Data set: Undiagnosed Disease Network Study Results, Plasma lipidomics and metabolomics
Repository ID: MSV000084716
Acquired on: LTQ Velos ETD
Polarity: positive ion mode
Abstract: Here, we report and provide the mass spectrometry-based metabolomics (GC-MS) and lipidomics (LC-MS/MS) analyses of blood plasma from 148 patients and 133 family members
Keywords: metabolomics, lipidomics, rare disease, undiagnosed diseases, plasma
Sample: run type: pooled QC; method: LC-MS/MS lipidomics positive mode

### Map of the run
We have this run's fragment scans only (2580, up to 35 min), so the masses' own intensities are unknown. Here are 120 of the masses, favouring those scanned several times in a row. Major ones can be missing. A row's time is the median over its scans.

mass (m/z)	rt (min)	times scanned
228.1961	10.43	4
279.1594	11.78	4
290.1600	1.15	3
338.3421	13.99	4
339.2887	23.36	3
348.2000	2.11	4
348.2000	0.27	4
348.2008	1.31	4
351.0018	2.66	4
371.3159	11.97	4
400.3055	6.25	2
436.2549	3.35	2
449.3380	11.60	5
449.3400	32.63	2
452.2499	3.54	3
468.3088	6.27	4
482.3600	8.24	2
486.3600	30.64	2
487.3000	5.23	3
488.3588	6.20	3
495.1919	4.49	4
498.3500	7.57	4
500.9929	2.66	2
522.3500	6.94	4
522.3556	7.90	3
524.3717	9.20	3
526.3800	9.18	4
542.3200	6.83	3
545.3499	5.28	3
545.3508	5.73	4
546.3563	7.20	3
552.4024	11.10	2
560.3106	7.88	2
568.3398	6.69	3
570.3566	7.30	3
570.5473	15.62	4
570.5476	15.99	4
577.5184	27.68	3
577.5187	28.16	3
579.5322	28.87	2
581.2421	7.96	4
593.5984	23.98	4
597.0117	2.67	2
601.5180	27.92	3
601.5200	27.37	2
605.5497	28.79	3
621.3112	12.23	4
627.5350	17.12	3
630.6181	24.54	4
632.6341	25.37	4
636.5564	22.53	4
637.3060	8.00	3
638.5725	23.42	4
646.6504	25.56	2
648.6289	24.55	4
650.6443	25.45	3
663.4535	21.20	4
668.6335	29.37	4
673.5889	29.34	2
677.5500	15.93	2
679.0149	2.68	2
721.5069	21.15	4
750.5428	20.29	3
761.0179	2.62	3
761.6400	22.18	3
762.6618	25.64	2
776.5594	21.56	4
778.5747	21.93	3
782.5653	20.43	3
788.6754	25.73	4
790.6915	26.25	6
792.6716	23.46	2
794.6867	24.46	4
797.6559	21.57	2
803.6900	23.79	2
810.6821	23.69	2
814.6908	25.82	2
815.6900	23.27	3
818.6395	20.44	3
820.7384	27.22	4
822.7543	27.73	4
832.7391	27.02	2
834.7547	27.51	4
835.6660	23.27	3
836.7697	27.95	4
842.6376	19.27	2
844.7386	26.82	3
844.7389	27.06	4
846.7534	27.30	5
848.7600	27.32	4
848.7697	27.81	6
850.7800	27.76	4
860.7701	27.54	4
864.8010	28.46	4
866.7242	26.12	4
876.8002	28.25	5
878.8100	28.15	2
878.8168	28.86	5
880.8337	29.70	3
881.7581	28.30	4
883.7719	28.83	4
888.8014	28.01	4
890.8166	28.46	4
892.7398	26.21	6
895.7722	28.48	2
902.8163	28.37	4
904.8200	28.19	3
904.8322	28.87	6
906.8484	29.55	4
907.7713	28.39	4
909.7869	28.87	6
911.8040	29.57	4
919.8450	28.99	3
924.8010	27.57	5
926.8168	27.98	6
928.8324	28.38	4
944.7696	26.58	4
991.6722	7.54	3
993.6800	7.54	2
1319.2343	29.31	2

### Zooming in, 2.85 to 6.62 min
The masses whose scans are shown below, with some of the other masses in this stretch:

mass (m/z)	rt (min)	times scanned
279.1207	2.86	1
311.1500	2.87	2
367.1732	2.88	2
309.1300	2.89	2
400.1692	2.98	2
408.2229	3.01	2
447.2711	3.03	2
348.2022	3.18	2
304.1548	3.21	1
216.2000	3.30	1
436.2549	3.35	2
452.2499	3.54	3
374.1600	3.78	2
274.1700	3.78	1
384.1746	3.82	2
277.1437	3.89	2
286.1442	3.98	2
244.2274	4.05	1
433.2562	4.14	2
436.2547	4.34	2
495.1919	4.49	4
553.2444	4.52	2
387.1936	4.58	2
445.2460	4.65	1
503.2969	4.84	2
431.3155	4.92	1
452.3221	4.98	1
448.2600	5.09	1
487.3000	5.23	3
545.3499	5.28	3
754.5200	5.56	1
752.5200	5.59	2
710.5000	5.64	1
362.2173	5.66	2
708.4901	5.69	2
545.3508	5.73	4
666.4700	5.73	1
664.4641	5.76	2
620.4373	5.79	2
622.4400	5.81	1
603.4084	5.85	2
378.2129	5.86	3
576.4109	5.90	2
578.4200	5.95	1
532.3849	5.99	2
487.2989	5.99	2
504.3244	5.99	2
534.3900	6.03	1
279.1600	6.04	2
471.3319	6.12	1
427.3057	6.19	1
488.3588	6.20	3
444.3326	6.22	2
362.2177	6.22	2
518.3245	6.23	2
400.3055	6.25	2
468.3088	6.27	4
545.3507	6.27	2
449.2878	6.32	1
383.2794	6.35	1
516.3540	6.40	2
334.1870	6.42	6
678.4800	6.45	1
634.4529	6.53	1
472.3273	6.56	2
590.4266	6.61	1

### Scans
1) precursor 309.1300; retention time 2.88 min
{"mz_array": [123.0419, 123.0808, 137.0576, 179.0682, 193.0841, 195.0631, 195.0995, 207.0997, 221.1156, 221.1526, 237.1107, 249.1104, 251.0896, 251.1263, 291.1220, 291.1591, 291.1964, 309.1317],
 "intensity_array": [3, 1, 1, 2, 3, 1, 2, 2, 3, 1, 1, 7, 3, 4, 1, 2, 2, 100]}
C14H22NaO6+; most likely C14H22O6 as [M+Na]+. No structure assigned.
Assigned peaks: 309.1317 = C14H22NaO6+ (precursor); 291.1220 = C14H20NaO5+; 251.1263 = C12H20NaO4+; 251.0896 = C11H16NaO5+; 249.1104 = C12H18NaO4+; 237.1107 = C11H18NaO4+; 221.1156 = C11H18NaO3+; 207.0997 = C10H16NaO3+; 195.0995 = C9H16NaO3+; 195.0631 = C8H12NaO4+; 193.0841 = C9H14NaO3+; 179.0682 = C8H12NaO3+; 137.0576 = C6H10NaO2+; 123.0808 = C8H11O+; 123.0419 = C5H8NaO2+

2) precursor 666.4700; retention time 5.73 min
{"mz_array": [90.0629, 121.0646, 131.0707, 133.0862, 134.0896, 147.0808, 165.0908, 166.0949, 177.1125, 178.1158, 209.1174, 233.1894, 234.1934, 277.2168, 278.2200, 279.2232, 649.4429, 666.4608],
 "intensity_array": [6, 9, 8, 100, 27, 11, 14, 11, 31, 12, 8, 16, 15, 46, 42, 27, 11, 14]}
C34H66NO11+; most likely C34H62O11 as [M+NH4]+. No structure assigned. The selected precursor is its M+2 isotope peak.

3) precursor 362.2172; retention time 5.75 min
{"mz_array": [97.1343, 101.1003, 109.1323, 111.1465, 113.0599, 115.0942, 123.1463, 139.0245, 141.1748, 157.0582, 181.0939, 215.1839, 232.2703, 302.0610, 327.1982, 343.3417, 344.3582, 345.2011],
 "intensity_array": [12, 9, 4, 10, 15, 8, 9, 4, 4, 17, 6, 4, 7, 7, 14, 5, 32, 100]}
The ion is C17H32NO7+. This scan alone may not settle the call.

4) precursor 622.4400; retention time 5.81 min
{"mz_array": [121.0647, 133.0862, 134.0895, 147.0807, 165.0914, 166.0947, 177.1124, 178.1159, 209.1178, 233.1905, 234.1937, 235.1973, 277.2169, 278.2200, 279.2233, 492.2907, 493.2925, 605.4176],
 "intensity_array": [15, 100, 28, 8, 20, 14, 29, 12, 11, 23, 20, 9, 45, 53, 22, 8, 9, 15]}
By mass alone: 133.0862 C6H13O3+. Commonly read as 133.0862 (polyethylene glycol unit), though other structures fit.

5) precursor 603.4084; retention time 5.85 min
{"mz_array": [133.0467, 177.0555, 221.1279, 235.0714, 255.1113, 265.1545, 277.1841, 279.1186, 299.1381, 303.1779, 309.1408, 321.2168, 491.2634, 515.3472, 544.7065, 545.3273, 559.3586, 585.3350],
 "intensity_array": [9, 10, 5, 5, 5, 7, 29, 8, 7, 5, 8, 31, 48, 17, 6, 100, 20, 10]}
Tentative composition C32H59O10+. This scan alone may not settle the call. Much of the strong signal is not assigned to this ion.

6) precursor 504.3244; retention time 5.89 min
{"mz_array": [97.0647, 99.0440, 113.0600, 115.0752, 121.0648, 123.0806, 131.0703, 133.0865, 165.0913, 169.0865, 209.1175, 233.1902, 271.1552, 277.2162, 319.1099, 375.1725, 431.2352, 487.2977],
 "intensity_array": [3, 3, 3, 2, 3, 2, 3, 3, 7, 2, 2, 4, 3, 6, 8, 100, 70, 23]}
Tentative composition C29H47NO4P+.
Candidates for C29H43O4P [M+NH4]+, with the chance of each: CC(C)(C)c1cc2c(c(C(C)(C)C)c1)OP(=O)(O)Oc1c(cc(C(C)(C)C)cc1C(C)(C)C)C2 (47%); none of these (53%)
Assigned peaks: 487.2977 = C29H44O4P+; 431.2352 = C25H36O4P+; 375.1725 = C21H28O4P+; 319.1099 = C17H20O4P+

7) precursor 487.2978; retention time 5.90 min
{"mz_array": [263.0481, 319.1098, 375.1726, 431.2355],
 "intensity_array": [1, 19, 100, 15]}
[M+H]+ of C29H43O4P; best candidate, uncertain: CC(C)(C)c1cc2c(c(C(C)(C)C)c1)OP(=O)(O)Oc1c(cc(C(C)(C)C)cc1C(C)(C)C)C2.
Candidates for C29H43O4P [M+H]+, with the chance of each: CC(C)(C)c1cc2c(c(C(C)(C)C)c1)OP(=O)(O)Oc1c(cc(C(C)(C)C)cc1C(C)(C)C)C2 (54%); CC(C)(C)c1ccc2c(C(C)(C)C)c1Cc1c(C(C)(C)C)ccc(c1C(C)(C)C)OP(=O)(O)O2 (4%); COP1(=O)Oc2c(cc(C(C)(C)C)cc2C(C)(C)C)-c2cc(C(C)(C)C)cc(C(C)(C)C)c2O1 (4%); CC(C)(C)c1cc2c(c(C(C)(C)C)c1)Cc1c(cc(C(C)(C)C)cc1C(C)(C)C)OP(=O)(O)O2 (4%); none of these (34%)
Assigned peaks: 431.2355 = C25H36O4P+; 375.1726 = C21H28O4P+; 319.1098 = C17H20O4P+

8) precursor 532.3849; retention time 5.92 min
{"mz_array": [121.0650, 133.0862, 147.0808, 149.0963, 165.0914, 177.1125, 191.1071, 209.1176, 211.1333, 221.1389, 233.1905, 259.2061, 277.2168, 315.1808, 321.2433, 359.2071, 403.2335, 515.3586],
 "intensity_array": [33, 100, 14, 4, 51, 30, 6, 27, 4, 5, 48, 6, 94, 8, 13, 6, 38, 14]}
[M+NH4]+ of C28H50O8, probably CC(C)(C)CC(C)(C)c1ccc(OCCOCCOCCOCCOCCOCCOCCO)cc1.
Candidates for C28H50O8 [M+NH4]+, with the chance of each: CC(C)(C)CC(C)(C)c1ccc(OCCOCCOCCOCCOCCOCCOCCO)cc1 (74%); none of these (26%)
Assigned peaks: 515.3586 = C28H51O8+; 403.2335 = C20H35O8+ from *c1ccc(OCCOCCOCCOCCOCCOCCOCCO)cc1; 359.2071 = C18H31O7+; 315.1808 = C16H27O6+; 277.2168 = C18H29O2+ from *CCOCCOc1ccc(C(C)(C)CC(C)(C)C)cc1; 259.2061 = C18H27O+; 233.1905 = C16H25O+ from *CCOc1ccc(C(C)(C)CC(C)(C)C)cc1; 209.1176 = C12H17O3+; 191.1071 = C12H15O2+; 165.0914 = C10H13O2+; 149.0963 = C10H13O+; 147.0808 = C10H11O+; 121.0650 = C8H9O+

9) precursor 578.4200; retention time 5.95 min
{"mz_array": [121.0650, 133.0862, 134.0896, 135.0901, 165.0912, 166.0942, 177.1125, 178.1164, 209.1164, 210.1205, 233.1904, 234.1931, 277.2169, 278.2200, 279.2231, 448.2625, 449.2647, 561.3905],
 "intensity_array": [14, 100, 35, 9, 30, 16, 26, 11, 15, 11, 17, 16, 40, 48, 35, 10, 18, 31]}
By mass alone: 133.0862 C6H13O3+, 121.0650 C8H9O+. Commonly read as 133.0862 (polyethylene glycol unit), though other structures fit.

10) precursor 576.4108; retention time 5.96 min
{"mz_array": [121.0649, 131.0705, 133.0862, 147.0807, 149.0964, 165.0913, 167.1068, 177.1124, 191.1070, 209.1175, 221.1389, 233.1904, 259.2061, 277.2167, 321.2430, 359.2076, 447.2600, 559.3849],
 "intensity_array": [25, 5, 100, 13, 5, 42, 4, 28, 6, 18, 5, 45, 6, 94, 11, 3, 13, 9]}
[M+NH4]+ of C30H54O9; best candidate, uncertain: Anapoe-X-114, CC(C)(C)CC(C)(C)c1ccc(OCCOCCOCCOCCOCCOCCOCCOCCO)cc1.
Candidates for C30H54O9 [M+NH4]+, with the chance of each: Anapoe-X-114, CC(C)(C)CC(C)(C)c1ccc(OCCOCCOCCOCCOCCOCCOCCOCCO)cc1 (61%); none of these (39%)
Assigned peaks: 559.3849 = C30H55O9+; 447.2600 = C22H39O9+; 277.2167 = C18H29O2+; 259.2061 = C18H27O+; 233.1904 = C16H25O+; 221.1389 = C10H21O5+; 209.1175 = C12H17O3+; 191.1070 = C12H15O2+; 177.1124 = C8H17O4+; 165.0913 = C10H13O2+; 149.0964 = C10H13O+; 147.0807 = C10H11O+; 133.0862 = C6H13O3+; 131.0705 = C6H11O3+; 121.0649 = C8H9O+

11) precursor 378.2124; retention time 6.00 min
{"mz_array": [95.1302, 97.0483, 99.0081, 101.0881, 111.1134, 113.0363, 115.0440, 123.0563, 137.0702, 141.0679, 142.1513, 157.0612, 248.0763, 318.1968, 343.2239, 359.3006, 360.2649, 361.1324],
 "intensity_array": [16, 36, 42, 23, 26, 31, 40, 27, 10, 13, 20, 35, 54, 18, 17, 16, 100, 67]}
By mass alone: 157.0612 C6H9N2O3+, 99.0081 C4H3O3+.

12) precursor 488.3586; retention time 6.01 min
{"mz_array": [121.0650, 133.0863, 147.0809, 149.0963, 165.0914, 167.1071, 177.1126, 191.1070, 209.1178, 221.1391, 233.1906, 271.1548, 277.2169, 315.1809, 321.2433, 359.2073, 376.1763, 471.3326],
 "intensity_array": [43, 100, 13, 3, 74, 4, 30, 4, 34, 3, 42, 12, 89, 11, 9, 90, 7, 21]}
[M+NH4]+ of C26H46O7, probably CC(C)(C)CC(C)(C)c1ccc(OCCOCCOCCOCCOCCOCCO)cc1.
Candidates for C26H46O7 [M+NH4]+, with the chance of each: CC(C)(C)CC(C)(C)c1ccc(OCCOCCOCCOCCOCCOCCO)cc1 (73%); none of these (27%)
Assigned peaks: 471.3326 = C26H47O7+; 359.2073 = C18H31O7+ from *c1ccc(OCCOCCOCCOCCOCCOCCO)cc1; 315.1809 = C16H27O6+; 271.1548 = C14H23O5+; 233.1906 = C16H25O+ from *CCOc1ccc(C(C)(C)CC(C)(C)C)cc1; 209.1178 = C12H17O3+; 191.1070 = C12H15O2+; 165.0914 = C10H13O2+; 147.0809 = C10H11O+; 121.0650 = C8H9O+

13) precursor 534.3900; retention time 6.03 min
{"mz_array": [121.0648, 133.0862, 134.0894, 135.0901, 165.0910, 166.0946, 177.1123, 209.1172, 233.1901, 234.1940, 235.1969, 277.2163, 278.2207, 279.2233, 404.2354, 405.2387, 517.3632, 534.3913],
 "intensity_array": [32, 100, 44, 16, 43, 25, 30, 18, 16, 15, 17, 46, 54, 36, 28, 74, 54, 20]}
Tentative composition C28H54NO8+. The selected precursor is its M+2 isotope peak.

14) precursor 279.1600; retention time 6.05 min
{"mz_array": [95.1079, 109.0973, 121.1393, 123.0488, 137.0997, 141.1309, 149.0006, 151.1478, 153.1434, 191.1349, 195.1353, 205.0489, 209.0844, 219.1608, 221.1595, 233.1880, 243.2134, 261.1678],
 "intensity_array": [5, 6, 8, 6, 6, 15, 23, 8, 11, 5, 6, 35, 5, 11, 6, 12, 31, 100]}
Tentative composition C16H23O4+. This scan alone may not settle the call. Much of the strong signal is not assigned to this ion.

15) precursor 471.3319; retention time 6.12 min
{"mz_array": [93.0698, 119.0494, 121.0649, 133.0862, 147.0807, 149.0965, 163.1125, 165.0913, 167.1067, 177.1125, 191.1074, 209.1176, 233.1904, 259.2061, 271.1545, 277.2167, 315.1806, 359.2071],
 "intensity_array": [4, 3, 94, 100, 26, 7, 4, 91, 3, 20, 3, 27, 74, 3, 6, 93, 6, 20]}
Elutes with scan 12, and together they fit one molecule, C26H46O7, as [M+NH4]+ there and [M+H]+ here. [M+H]+ of C26H46O7; best candidate, uncertain: CC(C)(C)CC(C)(C)c1ccc(OCCOCCOCCOCCOCCOCCO)cc1.
Candidates for C26H46O7 [M+H]+, with the chance of each: CC(C)(C)CC(C)(C)c1ccc(OCCOCCOCCOCCOCCOCCO)cc1 (67%); none of these (33%)
Assigned peaks: 359.2071 = C18H31O7+; 315.1806 = C16H27O6+; 277.2167 = C18H29O2+; 271.1545 = C14H23O5+; 233.1904 = C16H25O+; 209.1176 = C12H17O3+; 165.0913 = C10H13O2+; 149.0965 = C10H13O+; 147.0807 = C10H11O+; 121.0649 = C8H9O+

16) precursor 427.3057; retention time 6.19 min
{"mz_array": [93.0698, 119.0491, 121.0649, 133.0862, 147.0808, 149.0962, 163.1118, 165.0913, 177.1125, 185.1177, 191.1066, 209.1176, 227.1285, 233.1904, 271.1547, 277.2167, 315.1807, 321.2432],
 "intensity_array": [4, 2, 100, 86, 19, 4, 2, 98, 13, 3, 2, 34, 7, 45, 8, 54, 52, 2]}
[M+H]+ of C24H42O6; best candidate, uncertain: CC(C)(C)CC(C)(C)c1ccc(OCCOCCOCCOCCOCCO)cc1.
Candidates for C24H42O6 [M+H]+, with the chance of each: CC(C)(C)CC(C)(C)c1ccc(OCCOCCOCCOCCOCCO)cc1 (69%); CCCCCC(C)(C)c1ccc(OCCOCCOCCOCCOCCO)cc1 (4%); none of these (27%)
Assigned peaks: 315.1807 = C16H27O6+; 277.2167 = C18H29O2+; 271.1547 = C14H23O5+; 233.1904 = C16H25O+; 227.1285 = C12H19O4+; 209.1176 = C12H17O3+; 165.0913 = C10H13O2+; 147.0808 = C10H11O+; 121.0649 = C8H9O+; 93.0698 = C7H9+

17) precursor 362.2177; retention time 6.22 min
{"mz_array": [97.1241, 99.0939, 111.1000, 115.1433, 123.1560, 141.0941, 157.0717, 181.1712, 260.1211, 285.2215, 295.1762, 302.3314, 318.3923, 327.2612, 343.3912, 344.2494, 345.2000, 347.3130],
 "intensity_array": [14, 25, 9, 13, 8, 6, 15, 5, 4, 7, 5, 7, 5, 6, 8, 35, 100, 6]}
The ion is C17H32NO7+. This scan alone may not settle the call.

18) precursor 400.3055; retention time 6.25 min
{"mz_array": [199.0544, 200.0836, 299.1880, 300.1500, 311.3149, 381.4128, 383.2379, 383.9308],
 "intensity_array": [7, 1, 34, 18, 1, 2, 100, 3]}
Tentative composition C22H42NO5+. This scan alone may not settle the call. Much of the strong signal is not assigned to this ion.

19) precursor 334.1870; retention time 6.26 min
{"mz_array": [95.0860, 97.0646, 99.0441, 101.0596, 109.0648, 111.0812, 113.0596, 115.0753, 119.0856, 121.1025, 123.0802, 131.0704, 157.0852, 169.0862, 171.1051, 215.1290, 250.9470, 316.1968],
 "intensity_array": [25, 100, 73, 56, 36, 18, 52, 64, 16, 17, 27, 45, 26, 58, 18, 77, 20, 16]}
C15H28NO7+; most likely C15H24O7 as [M+NH4]+. No structure assigned. This scan alone may not settle the call.
Assigned peaks: 215.1290 = C11H19O4+; 171.1051 = C12H13N+•; 169.0862 = C9H13O3+; 157.0852 = C8H13O3+; 131.0704 = C6H11O3+; 123.0802 = C8H11O+; 119.0856 = C9H11+; 115.0753 = C6H11O2+; 113.0596 = C6H9O2+; 111.0812 = C7H11O+; 109.0648 = C7H9O+; 101.0596 = C5H9O2+; 99.0441 = C5H7O2+; 97.0646 = C6H9O+; 95.0860 = C7H11+

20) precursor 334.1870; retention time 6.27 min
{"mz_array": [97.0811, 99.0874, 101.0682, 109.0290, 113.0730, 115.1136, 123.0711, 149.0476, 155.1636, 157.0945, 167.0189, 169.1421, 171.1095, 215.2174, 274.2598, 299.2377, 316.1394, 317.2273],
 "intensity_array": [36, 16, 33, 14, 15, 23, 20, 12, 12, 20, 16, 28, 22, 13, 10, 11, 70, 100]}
Tentative composition C15H28NO7+. This scan alone may not settle the call. Much of the strong signal is not assigned to this ion.

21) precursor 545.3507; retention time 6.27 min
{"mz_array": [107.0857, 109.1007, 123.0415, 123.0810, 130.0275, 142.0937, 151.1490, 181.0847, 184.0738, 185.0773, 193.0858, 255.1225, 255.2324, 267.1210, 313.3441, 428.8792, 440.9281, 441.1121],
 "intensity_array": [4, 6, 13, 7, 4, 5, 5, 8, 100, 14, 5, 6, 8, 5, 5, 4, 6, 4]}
Tentative composition C31H50N2O4P+. This ion alone may not settle the call.
Assigned peaks: 184.0738 = C5H15NO4P+; 151.1490 = C11H19+; 123.0810 = C8H11O+; 109.1007 = C8H13+; 107.0857 = C8H11+

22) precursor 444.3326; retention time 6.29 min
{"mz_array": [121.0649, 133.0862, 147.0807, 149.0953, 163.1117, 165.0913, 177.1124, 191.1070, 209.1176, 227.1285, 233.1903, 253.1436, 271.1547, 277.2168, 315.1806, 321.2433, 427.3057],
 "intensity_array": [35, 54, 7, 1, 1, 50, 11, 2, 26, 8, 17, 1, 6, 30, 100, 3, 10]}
Elutes with scan 16, and together they fit one molecule, C24H42O6, as [M+H]+ there and [M+NH4]+ here. [M+NH4]+ of C24H42O6, probably CC(C)(C)CC(C)(C)c1ccc(OCCOCCOCCOCCOCCO)cc1.
Candidates for C24H42O6 [M+NH4]+, with the chance of each: CC(C)(C)CC(C)(C)c1ccc(OCCOCCOCCOCCOCCO)cc1 (71%); CCCCCC(C)(C)c1ccc(OCCOCCOCCOCCOCCO)cc1 (4%); none of these (25%)
Assigned peaks: 427.3057 = C24H43O6+; 315.1806 = C16H27O6+ from *c1ccc(OCCOCCOCCOCCOCCO)cc1; 271.1547 = C14H23O5+; 233.1903 = C16H25O+ from *CCOc1ccc(C(C)(C)CC(C)(C)C)cc1; 227.1285 = C12H19O4+; 209.1176 = C12H17O3+; 165.0913 = C10H13O2+; 147.0807 = C10H11O+; 121.0649 = C8H9O+

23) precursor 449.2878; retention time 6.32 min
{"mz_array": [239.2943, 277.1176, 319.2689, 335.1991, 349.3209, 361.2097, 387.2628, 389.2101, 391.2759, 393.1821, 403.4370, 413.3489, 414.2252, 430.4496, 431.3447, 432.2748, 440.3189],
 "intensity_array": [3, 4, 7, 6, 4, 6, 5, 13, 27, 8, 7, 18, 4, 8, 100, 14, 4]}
The ion is C24H42NaO6+. This ion alone may not settle the call.

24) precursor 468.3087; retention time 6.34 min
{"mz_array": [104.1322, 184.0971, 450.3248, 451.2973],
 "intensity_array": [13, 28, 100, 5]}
Tentative composition C22H47NO7P+. Much of the strong signal is not assigned to this ion.

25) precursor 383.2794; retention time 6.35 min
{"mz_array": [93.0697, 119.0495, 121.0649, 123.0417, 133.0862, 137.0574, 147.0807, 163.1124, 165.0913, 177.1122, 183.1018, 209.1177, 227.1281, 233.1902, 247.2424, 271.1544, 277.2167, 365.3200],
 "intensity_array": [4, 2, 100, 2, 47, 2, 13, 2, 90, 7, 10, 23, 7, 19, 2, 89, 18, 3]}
[M+H]+ of C22H38O5, probably Triton X-45(n=4), CC(C)(C)CC(C)(C)c1ccc(OCCOCCOCCOCCO)cc1.
Candidates for C22H38O5 [M+H]+, with the chance of each: Triton X-45(n=4), CC(C)(C)CC(C)(C)c1ccc(OCCOCCOCCOCCO)cc1 (75%); none of these (25%)
Assigned peaks: 277.2167 = C18H29O2+ from *CCOCCOc1ccc(C(C)(C)CC(C)(C)C)cc1; 271.1544 = C14H23O5+ from *c1ccc(OCCOCCOCCOCCO)cc1; 233.1902 = C16H25O+ from *CCOc1ccc(C(C)(C)CC(C)(C)C)cc1; 227.1281 = C12H19O4+; 209.1177 = C12H17O3+; 183.1018 = C10H15O3+; 165.0913 = C10H13O2+; 147.0807 = C10H11O+; 121.0649 = C8H9O+

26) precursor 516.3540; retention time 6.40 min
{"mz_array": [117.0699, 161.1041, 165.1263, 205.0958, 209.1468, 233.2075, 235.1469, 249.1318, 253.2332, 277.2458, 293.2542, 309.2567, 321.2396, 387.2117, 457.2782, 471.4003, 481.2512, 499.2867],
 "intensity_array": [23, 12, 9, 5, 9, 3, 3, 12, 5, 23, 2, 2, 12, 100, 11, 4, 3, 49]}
The ion is C27H50NO8+. This scan alone may not settle the call. Much of the strong signal is not assigned to this ion.

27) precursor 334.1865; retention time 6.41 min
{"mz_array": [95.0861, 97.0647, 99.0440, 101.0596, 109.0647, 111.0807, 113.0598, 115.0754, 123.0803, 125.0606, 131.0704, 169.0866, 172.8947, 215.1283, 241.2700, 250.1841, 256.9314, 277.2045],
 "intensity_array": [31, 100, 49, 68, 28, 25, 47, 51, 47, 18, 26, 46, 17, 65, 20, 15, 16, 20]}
C15H28NO7+; most likely C15H24O7 as [M+NH4]+. No structure assigned. This scan alone may not settle the call.
Assigned peaks: 215.1283 = C11H19O4+; 169.0866 = C9H13O3+; 131.0704 = C6H11O3+; 125.0606 = C7H9O2+; 123.0803 = C8H11O+; 115.0754 = C6H11O2+; 113.0598 = C6H9O2+; 111.0807 = C7H11O+; 109.0647 = C7H9O+; 101.0596 = C5H9O2+; 99.0440 = C5H7O2+; 97.0647 = C6H9O+; 95.0861 = C7H11+

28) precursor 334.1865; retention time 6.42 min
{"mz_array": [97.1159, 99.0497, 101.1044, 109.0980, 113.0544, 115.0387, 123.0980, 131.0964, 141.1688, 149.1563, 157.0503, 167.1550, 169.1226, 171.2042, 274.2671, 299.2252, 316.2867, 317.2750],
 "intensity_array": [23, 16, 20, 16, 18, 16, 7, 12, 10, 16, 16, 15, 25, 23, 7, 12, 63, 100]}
The ion is C15H28NO7+. This scan alone may not settle the call.

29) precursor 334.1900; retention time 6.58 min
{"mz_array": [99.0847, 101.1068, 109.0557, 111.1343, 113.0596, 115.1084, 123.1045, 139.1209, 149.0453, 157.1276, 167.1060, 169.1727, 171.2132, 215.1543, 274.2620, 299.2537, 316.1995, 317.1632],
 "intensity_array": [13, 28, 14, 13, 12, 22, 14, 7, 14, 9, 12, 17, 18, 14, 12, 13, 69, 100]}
Mass differences fit NH3 to 317.1632. By mass alone: 101.1068 C5H13N2+.

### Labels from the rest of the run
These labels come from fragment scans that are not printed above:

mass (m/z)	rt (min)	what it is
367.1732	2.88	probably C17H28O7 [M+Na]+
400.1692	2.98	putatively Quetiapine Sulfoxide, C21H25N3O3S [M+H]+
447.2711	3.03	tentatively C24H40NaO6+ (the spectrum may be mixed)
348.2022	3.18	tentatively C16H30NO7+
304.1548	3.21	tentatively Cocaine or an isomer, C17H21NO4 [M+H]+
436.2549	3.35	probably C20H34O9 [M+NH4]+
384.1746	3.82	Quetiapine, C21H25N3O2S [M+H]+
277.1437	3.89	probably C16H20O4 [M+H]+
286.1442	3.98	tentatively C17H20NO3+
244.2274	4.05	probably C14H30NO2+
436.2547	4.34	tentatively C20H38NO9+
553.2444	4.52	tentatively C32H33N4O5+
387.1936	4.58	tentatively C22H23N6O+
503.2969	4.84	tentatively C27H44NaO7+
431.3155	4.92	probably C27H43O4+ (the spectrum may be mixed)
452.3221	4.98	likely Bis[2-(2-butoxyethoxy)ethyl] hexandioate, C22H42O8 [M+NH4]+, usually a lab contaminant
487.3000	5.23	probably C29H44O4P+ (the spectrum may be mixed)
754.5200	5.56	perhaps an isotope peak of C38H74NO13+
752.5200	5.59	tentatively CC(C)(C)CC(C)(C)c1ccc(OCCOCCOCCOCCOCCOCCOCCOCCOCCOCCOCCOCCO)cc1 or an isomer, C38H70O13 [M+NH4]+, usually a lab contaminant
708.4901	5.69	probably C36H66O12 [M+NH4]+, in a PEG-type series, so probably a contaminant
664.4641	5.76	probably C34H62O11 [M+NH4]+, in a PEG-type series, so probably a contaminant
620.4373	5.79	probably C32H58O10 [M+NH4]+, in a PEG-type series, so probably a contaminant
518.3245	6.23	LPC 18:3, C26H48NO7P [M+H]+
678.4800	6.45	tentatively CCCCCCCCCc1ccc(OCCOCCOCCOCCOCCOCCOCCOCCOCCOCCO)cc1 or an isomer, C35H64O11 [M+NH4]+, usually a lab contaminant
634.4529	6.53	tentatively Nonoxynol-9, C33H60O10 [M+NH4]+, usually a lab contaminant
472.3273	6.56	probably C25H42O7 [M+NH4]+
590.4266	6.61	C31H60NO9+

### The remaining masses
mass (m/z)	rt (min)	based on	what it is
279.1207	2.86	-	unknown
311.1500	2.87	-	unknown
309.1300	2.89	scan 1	probably C14H22O6 [M+Na]+
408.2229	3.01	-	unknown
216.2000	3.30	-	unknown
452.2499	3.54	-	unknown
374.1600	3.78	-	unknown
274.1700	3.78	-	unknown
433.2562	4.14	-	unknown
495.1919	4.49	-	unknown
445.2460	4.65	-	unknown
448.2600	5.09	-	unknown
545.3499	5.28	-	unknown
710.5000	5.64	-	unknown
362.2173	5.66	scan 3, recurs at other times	probably C17H32NO7+ (perhaps background, or a peak's tail)
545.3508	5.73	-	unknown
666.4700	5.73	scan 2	perhaps an isotope peak of C34H66NO11+
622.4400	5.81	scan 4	unknown
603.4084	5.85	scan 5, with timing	probably [M+H]+ of the molecule that gives 620.4373 (C32H58O10), in a PEG-type series, so probably a contaminant
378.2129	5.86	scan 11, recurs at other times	unknown (perhaps background, or a peak's tail)
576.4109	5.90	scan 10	tentatively Anapoe-X-114, C30H54O9 [M+NH4]+, usually a lab contaminant
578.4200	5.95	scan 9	unknown
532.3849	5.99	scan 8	likely CC(C)(C)CC(C)(C)c1ccc(OCCOCCOCCOCCOCCOCCOCCO)cc1, C28H50O8 [M+NH4]+, usually a lab contaminant
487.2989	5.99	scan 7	tentatively CC(C)(C)c1cc2c(c(C(C)(C)C)c1)OP(=O)(O)Oc1c(cc(C(C)(C)C)cc1C(C)(C)C)C2, C29H43O4P [M+H]+, usually a lab contaminant
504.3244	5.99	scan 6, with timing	probably [M+NH4]+ of the molecule that gives 487.2989 (C29H43O4P), usually a lab contaminant
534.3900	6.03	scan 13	perhaps an isotope peak of C28H54NO8+
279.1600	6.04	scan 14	tentatively C16H23O4+ (the spectrum may be mixed)
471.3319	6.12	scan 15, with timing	probably [M+H]+ of the molecule that gives 488.3588 (C26H46O7), usually a lab contaminant
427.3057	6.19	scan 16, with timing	probably [M+H]+ of the molecule that gives 444.3326 (likely CC(C)(C)CC(C)(C)c1ccc(OCCOCCOCCOCCOCCO)cc1), usually a lab contaminant
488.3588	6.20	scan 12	likely CC(C)(C)CC(C)(C)c1ccc(OCCOCCOCCOCCOCCOCCO)cc1, C26H46O7 [M+NH4]+, usually a lab contaminant
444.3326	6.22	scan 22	likely CC(C)(C)CC(C)(C)c1ccc(OCCOCCOCCOCCOCCO)cc1, C24H42O6 [M+NH4]+, usually a lab contaminant
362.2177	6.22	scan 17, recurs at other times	probably C17H32NO7+ (perhaps background, or a peak's tail)
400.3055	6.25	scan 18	tentatively C22H42NO5+ (the spectrum may be mixed), in a PEG-type series, so probably a contaminant
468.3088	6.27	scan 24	tentatively C22H47NO7P+ (the spectrum may be mixed)
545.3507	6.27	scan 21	tentatively C31H50N2O4P+
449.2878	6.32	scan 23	probably C24H42NaO6+
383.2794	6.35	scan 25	likely Triton X-45(n=4), C22H38O5 [M+H]+, usually a lab contaminant
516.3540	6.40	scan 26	probably C27H50NO8+ (the spectrum may be mixed)
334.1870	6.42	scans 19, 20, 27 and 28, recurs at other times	probably C15H24O7 [M+NH4]+ (perhaps background, or a peak's tail)

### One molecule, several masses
- At 5.79 min, 2 masses probably come from one molecule, C32H58O10, in a PEG-type series, so probably a contaminant: 620.4373 [M+NH4]+ and 603.4084 [M+H]+.
- At 5.99 min, 2 masses probably come from one molecule, tentatively CC(C)(C)c1cc2c(c(C(C)(C)C)c1)OP(=O)(O)Oc1c(cc(C(C)(C)C)cc1C(C)(C)C)C2 (C29H43O4P), usually a lab contaminant: 487.2989 [M+H]+ and 504.3244 [M+NH4]+.
- At 6.20 min, 2 masses probably come from one molecule, likely CC(C)(C)CC(C)(C)c1ccc(OCCOCCOCCOCCOCCOCCO)cc1 (C26H46O7), usually a lab contaminant: 488.3588 [M+NH4]+ and 471.3319 [M+H]+.
- At 6.22 min, 2 masses probably come from one molecule, likely CC(C)(C)CC(C)(C)c1ccc(OCCOCCOCCOCCOCCO)cc1 (C24H42O6), usually a lab contaminant: 444.3326 [M+NH4]+ and 427.3057 [M+H]+.